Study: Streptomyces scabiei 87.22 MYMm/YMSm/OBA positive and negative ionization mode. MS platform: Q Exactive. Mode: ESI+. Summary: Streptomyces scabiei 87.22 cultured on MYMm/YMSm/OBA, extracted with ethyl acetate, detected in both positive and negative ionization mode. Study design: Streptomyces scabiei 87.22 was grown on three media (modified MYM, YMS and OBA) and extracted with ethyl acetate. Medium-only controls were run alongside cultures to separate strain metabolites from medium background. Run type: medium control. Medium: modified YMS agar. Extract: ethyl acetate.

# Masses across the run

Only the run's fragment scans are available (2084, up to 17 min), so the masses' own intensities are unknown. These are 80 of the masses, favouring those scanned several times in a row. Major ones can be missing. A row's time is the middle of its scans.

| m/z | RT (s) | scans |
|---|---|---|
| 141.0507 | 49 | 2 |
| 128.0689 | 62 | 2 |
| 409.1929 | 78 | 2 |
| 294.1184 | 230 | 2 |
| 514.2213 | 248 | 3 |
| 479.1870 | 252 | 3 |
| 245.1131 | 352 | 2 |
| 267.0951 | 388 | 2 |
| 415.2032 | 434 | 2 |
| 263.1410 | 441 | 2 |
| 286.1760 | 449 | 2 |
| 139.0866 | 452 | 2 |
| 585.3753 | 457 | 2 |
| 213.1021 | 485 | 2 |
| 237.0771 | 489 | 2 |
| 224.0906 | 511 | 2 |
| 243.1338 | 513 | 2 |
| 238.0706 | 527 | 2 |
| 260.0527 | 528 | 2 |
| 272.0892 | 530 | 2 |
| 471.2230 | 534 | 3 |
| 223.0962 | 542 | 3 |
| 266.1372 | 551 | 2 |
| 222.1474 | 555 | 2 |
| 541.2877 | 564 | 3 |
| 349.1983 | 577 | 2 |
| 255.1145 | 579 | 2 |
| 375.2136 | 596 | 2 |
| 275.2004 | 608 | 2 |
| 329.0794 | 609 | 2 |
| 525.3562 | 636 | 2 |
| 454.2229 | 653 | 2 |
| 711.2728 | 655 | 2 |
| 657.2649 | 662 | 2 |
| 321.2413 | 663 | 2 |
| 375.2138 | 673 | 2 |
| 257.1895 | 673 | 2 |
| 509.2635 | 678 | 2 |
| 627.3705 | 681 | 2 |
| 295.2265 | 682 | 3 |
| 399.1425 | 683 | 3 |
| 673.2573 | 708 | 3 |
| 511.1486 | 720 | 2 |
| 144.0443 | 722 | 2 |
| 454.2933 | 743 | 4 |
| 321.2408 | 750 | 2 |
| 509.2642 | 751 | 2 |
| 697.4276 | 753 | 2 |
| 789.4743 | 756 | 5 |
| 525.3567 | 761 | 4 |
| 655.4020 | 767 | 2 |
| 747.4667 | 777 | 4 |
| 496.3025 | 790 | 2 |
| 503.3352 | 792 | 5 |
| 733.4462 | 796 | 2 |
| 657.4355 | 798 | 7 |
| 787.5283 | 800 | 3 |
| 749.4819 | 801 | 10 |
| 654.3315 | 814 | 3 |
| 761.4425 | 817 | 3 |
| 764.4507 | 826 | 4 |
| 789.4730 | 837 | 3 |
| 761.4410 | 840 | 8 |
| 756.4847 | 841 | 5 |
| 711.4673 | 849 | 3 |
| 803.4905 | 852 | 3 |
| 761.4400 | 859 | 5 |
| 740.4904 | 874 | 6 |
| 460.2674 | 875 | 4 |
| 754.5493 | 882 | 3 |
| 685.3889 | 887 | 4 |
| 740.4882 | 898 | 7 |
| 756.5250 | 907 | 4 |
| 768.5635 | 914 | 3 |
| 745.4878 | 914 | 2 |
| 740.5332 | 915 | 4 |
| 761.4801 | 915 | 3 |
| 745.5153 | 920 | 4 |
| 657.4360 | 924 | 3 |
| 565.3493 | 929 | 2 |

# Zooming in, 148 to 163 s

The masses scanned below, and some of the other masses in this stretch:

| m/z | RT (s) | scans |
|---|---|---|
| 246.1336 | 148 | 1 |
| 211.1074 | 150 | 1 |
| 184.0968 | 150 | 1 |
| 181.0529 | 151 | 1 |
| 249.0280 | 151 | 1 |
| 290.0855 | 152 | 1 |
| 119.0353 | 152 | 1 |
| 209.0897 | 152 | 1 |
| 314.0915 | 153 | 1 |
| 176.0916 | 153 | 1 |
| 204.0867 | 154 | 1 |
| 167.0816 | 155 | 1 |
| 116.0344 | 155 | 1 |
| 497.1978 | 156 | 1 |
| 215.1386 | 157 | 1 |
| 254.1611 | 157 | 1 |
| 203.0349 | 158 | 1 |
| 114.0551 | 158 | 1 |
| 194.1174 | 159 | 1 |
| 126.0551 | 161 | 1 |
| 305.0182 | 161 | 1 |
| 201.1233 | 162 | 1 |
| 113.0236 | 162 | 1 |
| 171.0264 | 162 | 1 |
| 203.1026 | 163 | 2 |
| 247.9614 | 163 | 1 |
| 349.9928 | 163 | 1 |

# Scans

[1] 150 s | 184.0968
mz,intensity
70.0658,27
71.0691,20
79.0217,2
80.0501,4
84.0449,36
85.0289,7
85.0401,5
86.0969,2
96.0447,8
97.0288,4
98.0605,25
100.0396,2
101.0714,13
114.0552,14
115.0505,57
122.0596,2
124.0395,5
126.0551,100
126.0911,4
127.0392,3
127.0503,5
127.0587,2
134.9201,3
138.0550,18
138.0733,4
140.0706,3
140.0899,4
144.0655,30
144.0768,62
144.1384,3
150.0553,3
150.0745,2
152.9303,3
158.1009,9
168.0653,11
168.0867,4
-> Ion formula C9H14NO3+; adduct and structure open. Estimated probability 0.99.
Assigned peaks:
- m/z 70.0658 C4H8N+
- m/z 84.0449 C4H6NO+
- m/z 85.0289 C4H5O2+ (loss of C5H9NO)
- m/z 96.0447 C5H6NO+ (loss of C4H8O2)
- m/z 98.0605 C5H8NO+ (loss of C4H6O2)
- m/z 114.0552 C5H8NO2+ (loss of C4H6O)
- m/z 124.0395 C6H6NO2+ (loss of C3H8O)
- m/z 126.0551 C6H8NO2+ (loss of C3H6O)
- m/z 138.0550 C7H8NO2+ (loss of C2H6O)
- m/z 144.0655 C6H10NO3+ (loss of C3H4)
- m/z 168.0653 C8H10NO3+ (loss of CH4)

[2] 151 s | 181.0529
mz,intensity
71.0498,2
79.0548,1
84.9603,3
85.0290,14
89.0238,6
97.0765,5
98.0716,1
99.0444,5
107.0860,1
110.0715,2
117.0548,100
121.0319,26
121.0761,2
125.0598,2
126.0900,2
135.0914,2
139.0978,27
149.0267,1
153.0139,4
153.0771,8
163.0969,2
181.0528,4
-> Ion formula probably C6H13O4S+. Estimated probability 0.65.
Possible structures for C6H12O4S [M+H]+ (probability):
- C[S+]([O-])CCC(O)CC(=O)O (in silico): 11%
- methyl 2-hydroxy-4-methylsulfinylbutanoate, COC(=O)C(O)CCS(C)=O: 6%
- none of these: 83%
Assigned peaks:
- m/z 85.0290 C4H5O2+
- m/z 89.0238 C3H5O3+ (loss of C3H8OS)
- m/z 99.0444 C5H7O2+
- m/z 117.0548 C5H9O3+ (loss of CH4OS)
- m/z 121.0319 C4H9O2S+ (loss of C2H4O2)
- m/z 181.0528 C6H13O4S+ precursor

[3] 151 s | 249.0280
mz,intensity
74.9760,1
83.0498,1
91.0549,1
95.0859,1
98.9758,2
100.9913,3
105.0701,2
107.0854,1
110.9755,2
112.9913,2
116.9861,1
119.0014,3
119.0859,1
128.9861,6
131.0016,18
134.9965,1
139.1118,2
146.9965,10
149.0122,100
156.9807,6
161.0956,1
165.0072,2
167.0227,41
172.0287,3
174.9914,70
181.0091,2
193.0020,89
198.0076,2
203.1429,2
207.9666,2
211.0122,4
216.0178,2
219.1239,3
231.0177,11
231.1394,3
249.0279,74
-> Reads as metal adduct ion. Estimated probability 0.68.

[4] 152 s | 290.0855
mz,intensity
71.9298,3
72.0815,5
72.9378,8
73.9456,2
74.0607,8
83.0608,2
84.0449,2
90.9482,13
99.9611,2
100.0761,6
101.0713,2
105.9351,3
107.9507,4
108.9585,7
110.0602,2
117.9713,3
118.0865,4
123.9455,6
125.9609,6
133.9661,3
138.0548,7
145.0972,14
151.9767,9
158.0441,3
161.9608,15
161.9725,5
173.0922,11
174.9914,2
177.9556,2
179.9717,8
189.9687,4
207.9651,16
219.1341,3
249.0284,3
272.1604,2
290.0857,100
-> Mass differences fit C5H8O4 to 158.0441. Low-mass fragments fit 138.0548 C7H8NO2+, 118.0865 C5H12NO2+, 110.0602 C6H8NO+, 101.0713 C4H9N2O+, 100.0761 C5H10NO+, 84.0449 C4H6NO+, 83.0608 C4H7N2+.

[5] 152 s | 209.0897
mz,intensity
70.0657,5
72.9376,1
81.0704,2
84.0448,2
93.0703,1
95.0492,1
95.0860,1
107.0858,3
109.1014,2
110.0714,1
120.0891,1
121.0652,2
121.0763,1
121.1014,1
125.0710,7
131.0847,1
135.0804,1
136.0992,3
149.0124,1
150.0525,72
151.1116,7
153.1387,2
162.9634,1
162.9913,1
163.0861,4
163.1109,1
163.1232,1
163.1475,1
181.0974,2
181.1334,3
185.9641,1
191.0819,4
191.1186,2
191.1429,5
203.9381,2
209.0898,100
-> Likely formula C8H14N2O3 ([M+Na]+, ion C8H14N2NaO3+). Estimated probability 0.84.
Possible structures for C8H14N2O3 [M+Na]+ (probability):
- 1-(3-amino-3-oxopropyl)pyrrolidine-2-carboxylic acid, NC(=O)CCN1CCCC1C(=O)O: 45%
- 4-[(4-amino-4-oxobutan-2-yl)amino]but-2-enoic acid, CC(CC(N)=O)NCC=CC(=O)O: 5%
- none of these: 50%
Assigned peaks:
- m/z 70.0657 C4H8N+
- m/z 125.0710 C6H9N2O+ (loss of C2H5NaO2)
- m/z 150.0525 C6H9NNaO2+ (loss of C2H5NO)
- m/z 209.0898 C8H14N2NaO3+ precursor

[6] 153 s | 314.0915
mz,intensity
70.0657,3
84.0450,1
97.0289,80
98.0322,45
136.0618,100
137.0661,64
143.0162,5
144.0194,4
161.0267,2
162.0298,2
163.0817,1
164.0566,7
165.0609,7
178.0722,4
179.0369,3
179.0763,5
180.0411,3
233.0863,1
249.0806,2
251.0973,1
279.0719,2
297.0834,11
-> [M+H]+ of C11H15N5O4S; probably 5'-Deoxy-5'-(methylsulfinyl)adenosine, C[S+]([O-])CC1OC(n2cnc3c(N)ncnc32)C(O)C1O or a near isomer. Estimated probability 0.72.
Possible structures for C11H15N5O4S [M+H]+ (probability):
- 5'-Deoxy-5'-(methylsulfinyl)adenosine, C[S+]([O-])CC1OC(n2cnc3c(N)ncnc32)C(O)C1O: 36%
- none of these: 64%
Assigned peaks:
- m/z 97.0289 C5H5O2+
- m/z 136.0618 C5H6N5+
- m/z 143.0162 C6H7O2S+
- m/z 164.0566 C6H6N5O+

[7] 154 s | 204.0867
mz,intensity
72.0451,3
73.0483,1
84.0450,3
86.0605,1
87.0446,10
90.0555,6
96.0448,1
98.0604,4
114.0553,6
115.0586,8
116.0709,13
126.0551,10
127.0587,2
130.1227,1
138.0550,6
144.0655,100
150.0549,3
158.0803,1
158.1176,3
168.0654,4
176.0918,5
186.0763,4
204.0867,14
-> Ion formula C8H14NO5+; adduct and structure open. Estimated probability 1.00.
Assigned peaks:
- m/z 87.0446 C4H7O2+
- m/z 90.0555 C3H8NO2+
- m/z 98.0604 C5H8NO+
- m/z 114.0553 C5H8NO2+ (loss of C3H6O3)
- m/z 116.0709 C5H10NO2+ (loss of C3H4O3)
- m/z 126.0551 C6H8NO2+ (loss of C2H6O3)
- m/z 138.0550 C7H8NO2+
- m/z 144.0655 C6H10NO3+ (loss of C2H4O2)
- m/z 176.0918 C7H14NO4+ (loss of CO)
- m/z 204.0867 C8H14NO5+ precursor

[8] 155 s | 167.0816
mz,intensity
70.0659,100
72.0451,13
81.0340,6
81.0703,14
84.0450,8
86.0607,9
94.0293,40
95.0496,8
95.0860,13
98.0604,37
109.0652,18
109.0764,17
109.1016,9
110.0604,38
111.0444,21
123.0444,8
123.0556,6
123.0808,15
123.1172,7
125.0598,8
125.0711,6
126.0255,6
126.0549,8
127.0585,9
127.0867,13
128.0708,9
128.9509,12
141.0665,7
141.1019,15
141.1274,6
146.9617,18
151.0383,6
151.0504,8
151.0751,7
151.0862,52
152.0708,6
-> Ion formula C8H11N2O2+; adduct and structure open. This scan alone may not settle the call. Estimated probability 0.96.
Assigned peaks:
- m/z 70.0659 C4H8N+ (loss of C4H3NO2)
- m/z 72.0451 C3H6NO+ (loss of C5H5NO)
- m/z 81.0340 C5H5O+ (loss of C3H6N2O)
- m/z 81.0703 C6H9+ (loss of C2H2N2O2)
- m/z 84.0450 C4H6NO+ (loss of C4H5NO)
- m/z 86.0607 C4H8NO+ (loss of C4H3NO)
- m/z 94.0293 C5H4NO+ (loss of C3H7NO)
- m/z 95.0496 C6H7O+ (loss of C2H4N2O)
- m/z 95.0860 C7H11+ (loss of CN2O2)
- m/z 98.0604 C5H8NO+ (loss of C3H3NO)
- m/z 109.0652 C7H9O+ (loss of CH2N2O)
- m/z 109.0764 C6H9N2+ (loss of C2H2O2)
- m/z 110.0604 C6H8NO+ (loss of C2H3NO)
- m/z 111.0444 C6H7O2+ (loss of C2H4N2)
- m/z 123.0444 C7H7O2+ (loss of CH4N2)
- m/z 123.0556 C6H7N2O+ (loss of C2H4O)
- m/z 125.0598 C7H9O2+ (loss of CH2N2)
- m/z 125.0711 C6H9N2O+ (loss of C2H2O)
- m/z 126.0549 C6H8NO2+ (loss of C2H3N)
- m/z 128.0708 C6H10NO2+ (loss of C2HN)
- m/z 141.0665 C6H9N2O2+ (loss of C2H2)
- m/z 151.0504 C7H7N2O2+ (loss of CH4)

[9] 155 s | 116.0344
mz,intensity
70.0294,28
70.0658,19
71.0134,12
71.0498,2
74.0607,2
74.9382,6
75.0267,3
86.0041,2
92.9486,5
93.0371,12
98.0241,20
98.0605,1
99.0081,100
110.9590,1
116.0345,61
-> Likely formula C4H5NO3 ([M+H]+, ion C4H6NO3+). Estimated probability 0.96.
Possible structures for C4H5NO3 [M+H]+ (probability):
- Maleamic acid, NC(=O)C=CC(=O)O: 35%
- 1H-pyrrole-2,3,5-triol, Oc1cc(O)c(O)[nH]1: 4%
- 4-hydroxy-2-oxobut-3-enamide, NC(=O)C(=O)C=CO: 4%
- none of these: 57%
Assigned peaks:
- m/z 70.0294 C3H4NO+ (loss of CH2O2)
- m/z 71.0134 C3H3O2+ (loss of CH3NO)
- m/z 98.0241 C4H4NO2+ (loss of H2O)
- m/z 99.0081 C4H3O3+ (loss of NH3)
- m/z 116.0345 C4H6NO3+ precursor

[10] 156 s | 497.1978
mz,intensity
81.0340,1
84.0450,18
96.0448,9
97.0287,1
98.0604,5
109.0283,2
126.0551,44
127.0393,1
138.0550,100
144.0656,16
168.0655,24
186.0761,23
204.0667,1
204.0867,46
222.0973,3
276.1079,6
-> C19H32N2O13, seen as [M+H]+. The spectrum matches (NAG)(NAM)-None, C1(OC2OC(CO)C(O)C(O)C2NC(C)=O)C(CO)OC(O)C(NC(C)=O)C1OC(C)C(=O)O (MSI level 2).
Assigned peaks:
- m/z 84.0450 C4H6NO+
- m/z 98.0604 C5H8NO+
- m/z 126.0551 C6H8NO2+
- m/z 138.0550 C7H8NO2+
- m/z 144.0656 C6H10NO3+
- m/z 168.0655 C8H10NO3+
- m/z 186.0761 C8H12NO4+
- m/z 204.0867 C8H14NO5+ HexNAc oxonium
- m/z 276.1079 C11H18NO7+

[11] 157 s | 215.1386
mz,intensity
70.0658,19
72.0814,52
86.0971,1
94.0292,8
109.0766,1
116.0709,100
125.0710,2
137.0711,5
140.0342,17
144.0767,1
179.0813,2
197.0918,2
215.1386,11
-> Level 2: Valylproline | C10H18N2O3 | [M+H]+ | CC(C)C(N)C(=O)N1CCCC1C(=O)O. Compound class: Organic acids and derivatives > Carboxylic acids and derivatives.
Assigned peaks:
- m/z 70.0658 C4H8N+ pyrrolinium (proline/pyrrolidine immonium)
- m/z 72.0814 C4H10N+ valine immonium
- m/z 86.0971 C5H12N+
- m/z 116.0709 C5H10NO2+ (loss of C5H9NO)
- m/z 125.0710 C6H9N2O+ (loss of C4H10O2)
- m/z 215.1386 C10H19N2O3+ precursor

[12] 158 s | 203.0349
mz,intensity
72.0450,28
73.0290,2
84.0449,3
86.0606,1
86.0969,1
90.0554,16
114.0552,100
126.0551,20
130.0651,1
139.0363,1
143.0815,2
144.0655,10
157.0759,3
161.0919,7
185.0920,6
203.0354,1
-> Low-mass fragments fit 126.0551 C6H8NO2+, 114.0552 C5H8NO2+, 72.0450 C3H6NO+.

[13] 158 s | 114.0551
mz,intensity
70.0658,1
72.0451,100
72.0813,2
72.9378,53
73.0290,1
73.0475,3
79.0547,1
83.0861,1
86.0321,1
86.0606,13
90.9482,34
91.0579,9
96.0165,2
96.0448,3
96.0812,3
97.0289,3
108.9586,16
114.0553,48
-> Ion formula C5H8NO2+; adduct and structure open. Possibly formed in the source. Estimated probability 0.97.
Assigned peaks:
- m/z 72.0451 C3H6NO+ (loss of C2H2O)
- m/z 86.0606 C4H8NO+ (loss of CO)
- m/z 114.0553 C5H8NO2+ precursor

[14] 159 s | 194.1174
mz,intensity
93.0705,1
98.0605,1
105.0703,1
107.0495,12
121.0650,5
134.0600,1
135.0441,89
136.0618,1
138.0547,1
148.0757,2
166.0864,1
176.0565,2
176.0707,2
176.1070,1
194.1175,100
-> Ion formula C11H16NO2+; adduct and structure open. Estimated probability 0.99.
Assigned peaks:
- m/z 107.0495 C7H7O+ (loss of C4H9NO)
- m/z 121.0650 C8H9O+ (loss of C3H7NO)
- m/z 135.0441 C8H7O2+ (loss of C3H9N)
- m/z 194.1175 C11H16NO2+ precursor

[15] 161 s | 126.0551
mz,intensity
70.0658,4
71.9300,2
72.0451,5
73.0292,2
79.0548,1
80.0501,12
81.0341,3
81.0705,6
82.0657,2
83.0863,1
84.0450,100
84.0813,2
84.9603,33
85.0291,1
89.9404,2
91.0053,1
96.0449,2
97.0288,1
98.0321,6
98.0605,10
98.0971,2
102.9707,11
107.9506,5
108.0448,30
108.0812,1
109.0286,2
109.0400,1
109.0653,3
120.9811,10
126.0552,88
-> Likely formula C6H7NO2 ([M+H]+, ion C6H8NO2+). Estimated probability 0.92.
Possible structures for C6H7NO2 [M+H]+ (probability):
- 1-(3-hydroxy-1H-pyrrol-2-yl)ethanone, CC(=O)c1[nH]ccc1O: 4%
- CC(=O)c1cc[nH]c1O (in silico): 4%
- 1-(5-hydroxy-1H-pyrrol-2-yl)ethanone, CC(=O)c1ccc(O)[nH]1: 4%
- none of these: 88%
Assigned peaks:
- m/z 72.0451 C3H6NO+ (loss of C3H2O)
- m/z 80.0501 C5H6N+ (loss of CH2O2)
- m/z 84.0450 C4H6NO+ (loss of C2H2O)
- m/z 98.0605 C5H8NO+ (loss of CO)
- m/z 108.0448 C6H6NO+ (loss of H2O)
- m/z 126.0552 C6H8NO2+ precursor

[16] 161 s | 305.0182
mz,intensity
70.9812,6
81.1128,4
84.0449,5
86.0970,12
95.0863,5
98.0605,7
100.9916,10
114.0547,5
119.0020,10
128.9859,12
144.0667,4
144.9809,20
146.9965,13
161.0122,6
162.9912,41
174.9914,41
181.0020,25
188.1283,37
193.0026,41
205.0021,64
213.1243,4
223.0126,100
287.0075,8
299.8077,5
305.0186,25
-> Reads as metal adduct ion. Estimated probability 0.56.

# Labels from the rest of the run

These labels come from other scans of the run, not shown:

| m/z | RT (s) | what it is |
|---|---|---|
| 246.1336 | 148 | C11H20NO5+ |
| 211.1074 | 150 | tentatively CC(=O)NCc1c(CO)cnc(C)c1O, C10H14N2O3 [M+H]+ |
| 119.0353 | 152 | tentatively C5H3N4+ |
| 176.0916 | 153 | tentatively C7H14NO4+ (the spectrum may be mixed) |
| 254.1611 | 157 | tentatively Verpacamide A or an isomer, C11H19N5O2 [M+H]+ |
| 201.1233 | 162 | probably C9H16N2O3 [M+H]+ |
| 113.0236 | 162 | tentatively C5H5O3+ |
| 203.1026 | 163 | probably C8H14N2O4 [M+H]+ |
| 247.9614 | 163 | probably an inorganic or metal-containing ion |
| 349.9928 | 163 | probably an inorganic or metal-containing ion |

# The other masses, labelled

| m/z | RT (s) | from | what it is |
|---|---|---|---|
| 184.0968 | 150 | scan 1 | C9H14NO3+ |
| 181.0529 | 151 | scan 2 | tentatively C6H13O4S+ |
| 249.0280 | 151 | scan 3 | probably a metal adduct ion |
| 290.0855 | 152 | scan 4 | no label |
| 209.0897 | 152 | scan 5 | probably C8H14N2O3 [M+Na]+ |
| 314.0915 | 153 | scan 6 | likely 5'-Deoxy-5'-(methylsulfinyl)adenosine or an isomer, C11H15N5O4S [M+H]+ |
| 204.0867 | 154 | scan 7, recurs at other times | C8H14NO5+ (perhaps background, or a peak's tail) |
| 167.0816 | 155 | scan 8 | probably C8H11N2O2+ |
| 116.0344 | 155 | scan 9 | probably C4H5NO3 [M+H]+ |
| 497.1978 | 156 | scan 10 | putatively (NAG)(NAM)-None, C19H32N2O13 [M+H]+ |
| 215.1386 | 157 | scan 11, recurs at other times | putatively Valylproline, C10H18N2O3 [M+H]+ (perhaps background, or a peak's tail) |
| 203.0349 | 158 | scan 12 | no label |
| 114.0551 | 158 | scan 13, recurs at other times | probably C5H8NO2+ (perhaps background, or a peak's tail) |
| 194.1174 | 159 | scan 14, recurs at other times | C11H16NO2+ (perhaps background, or a peak's tail) |
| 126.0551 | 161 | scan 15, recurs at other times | probably C6H7NO2 [M+H]+ (perhaps background, or a peak's tail) |
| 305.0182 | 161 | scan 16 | probably a metal adduct ion |
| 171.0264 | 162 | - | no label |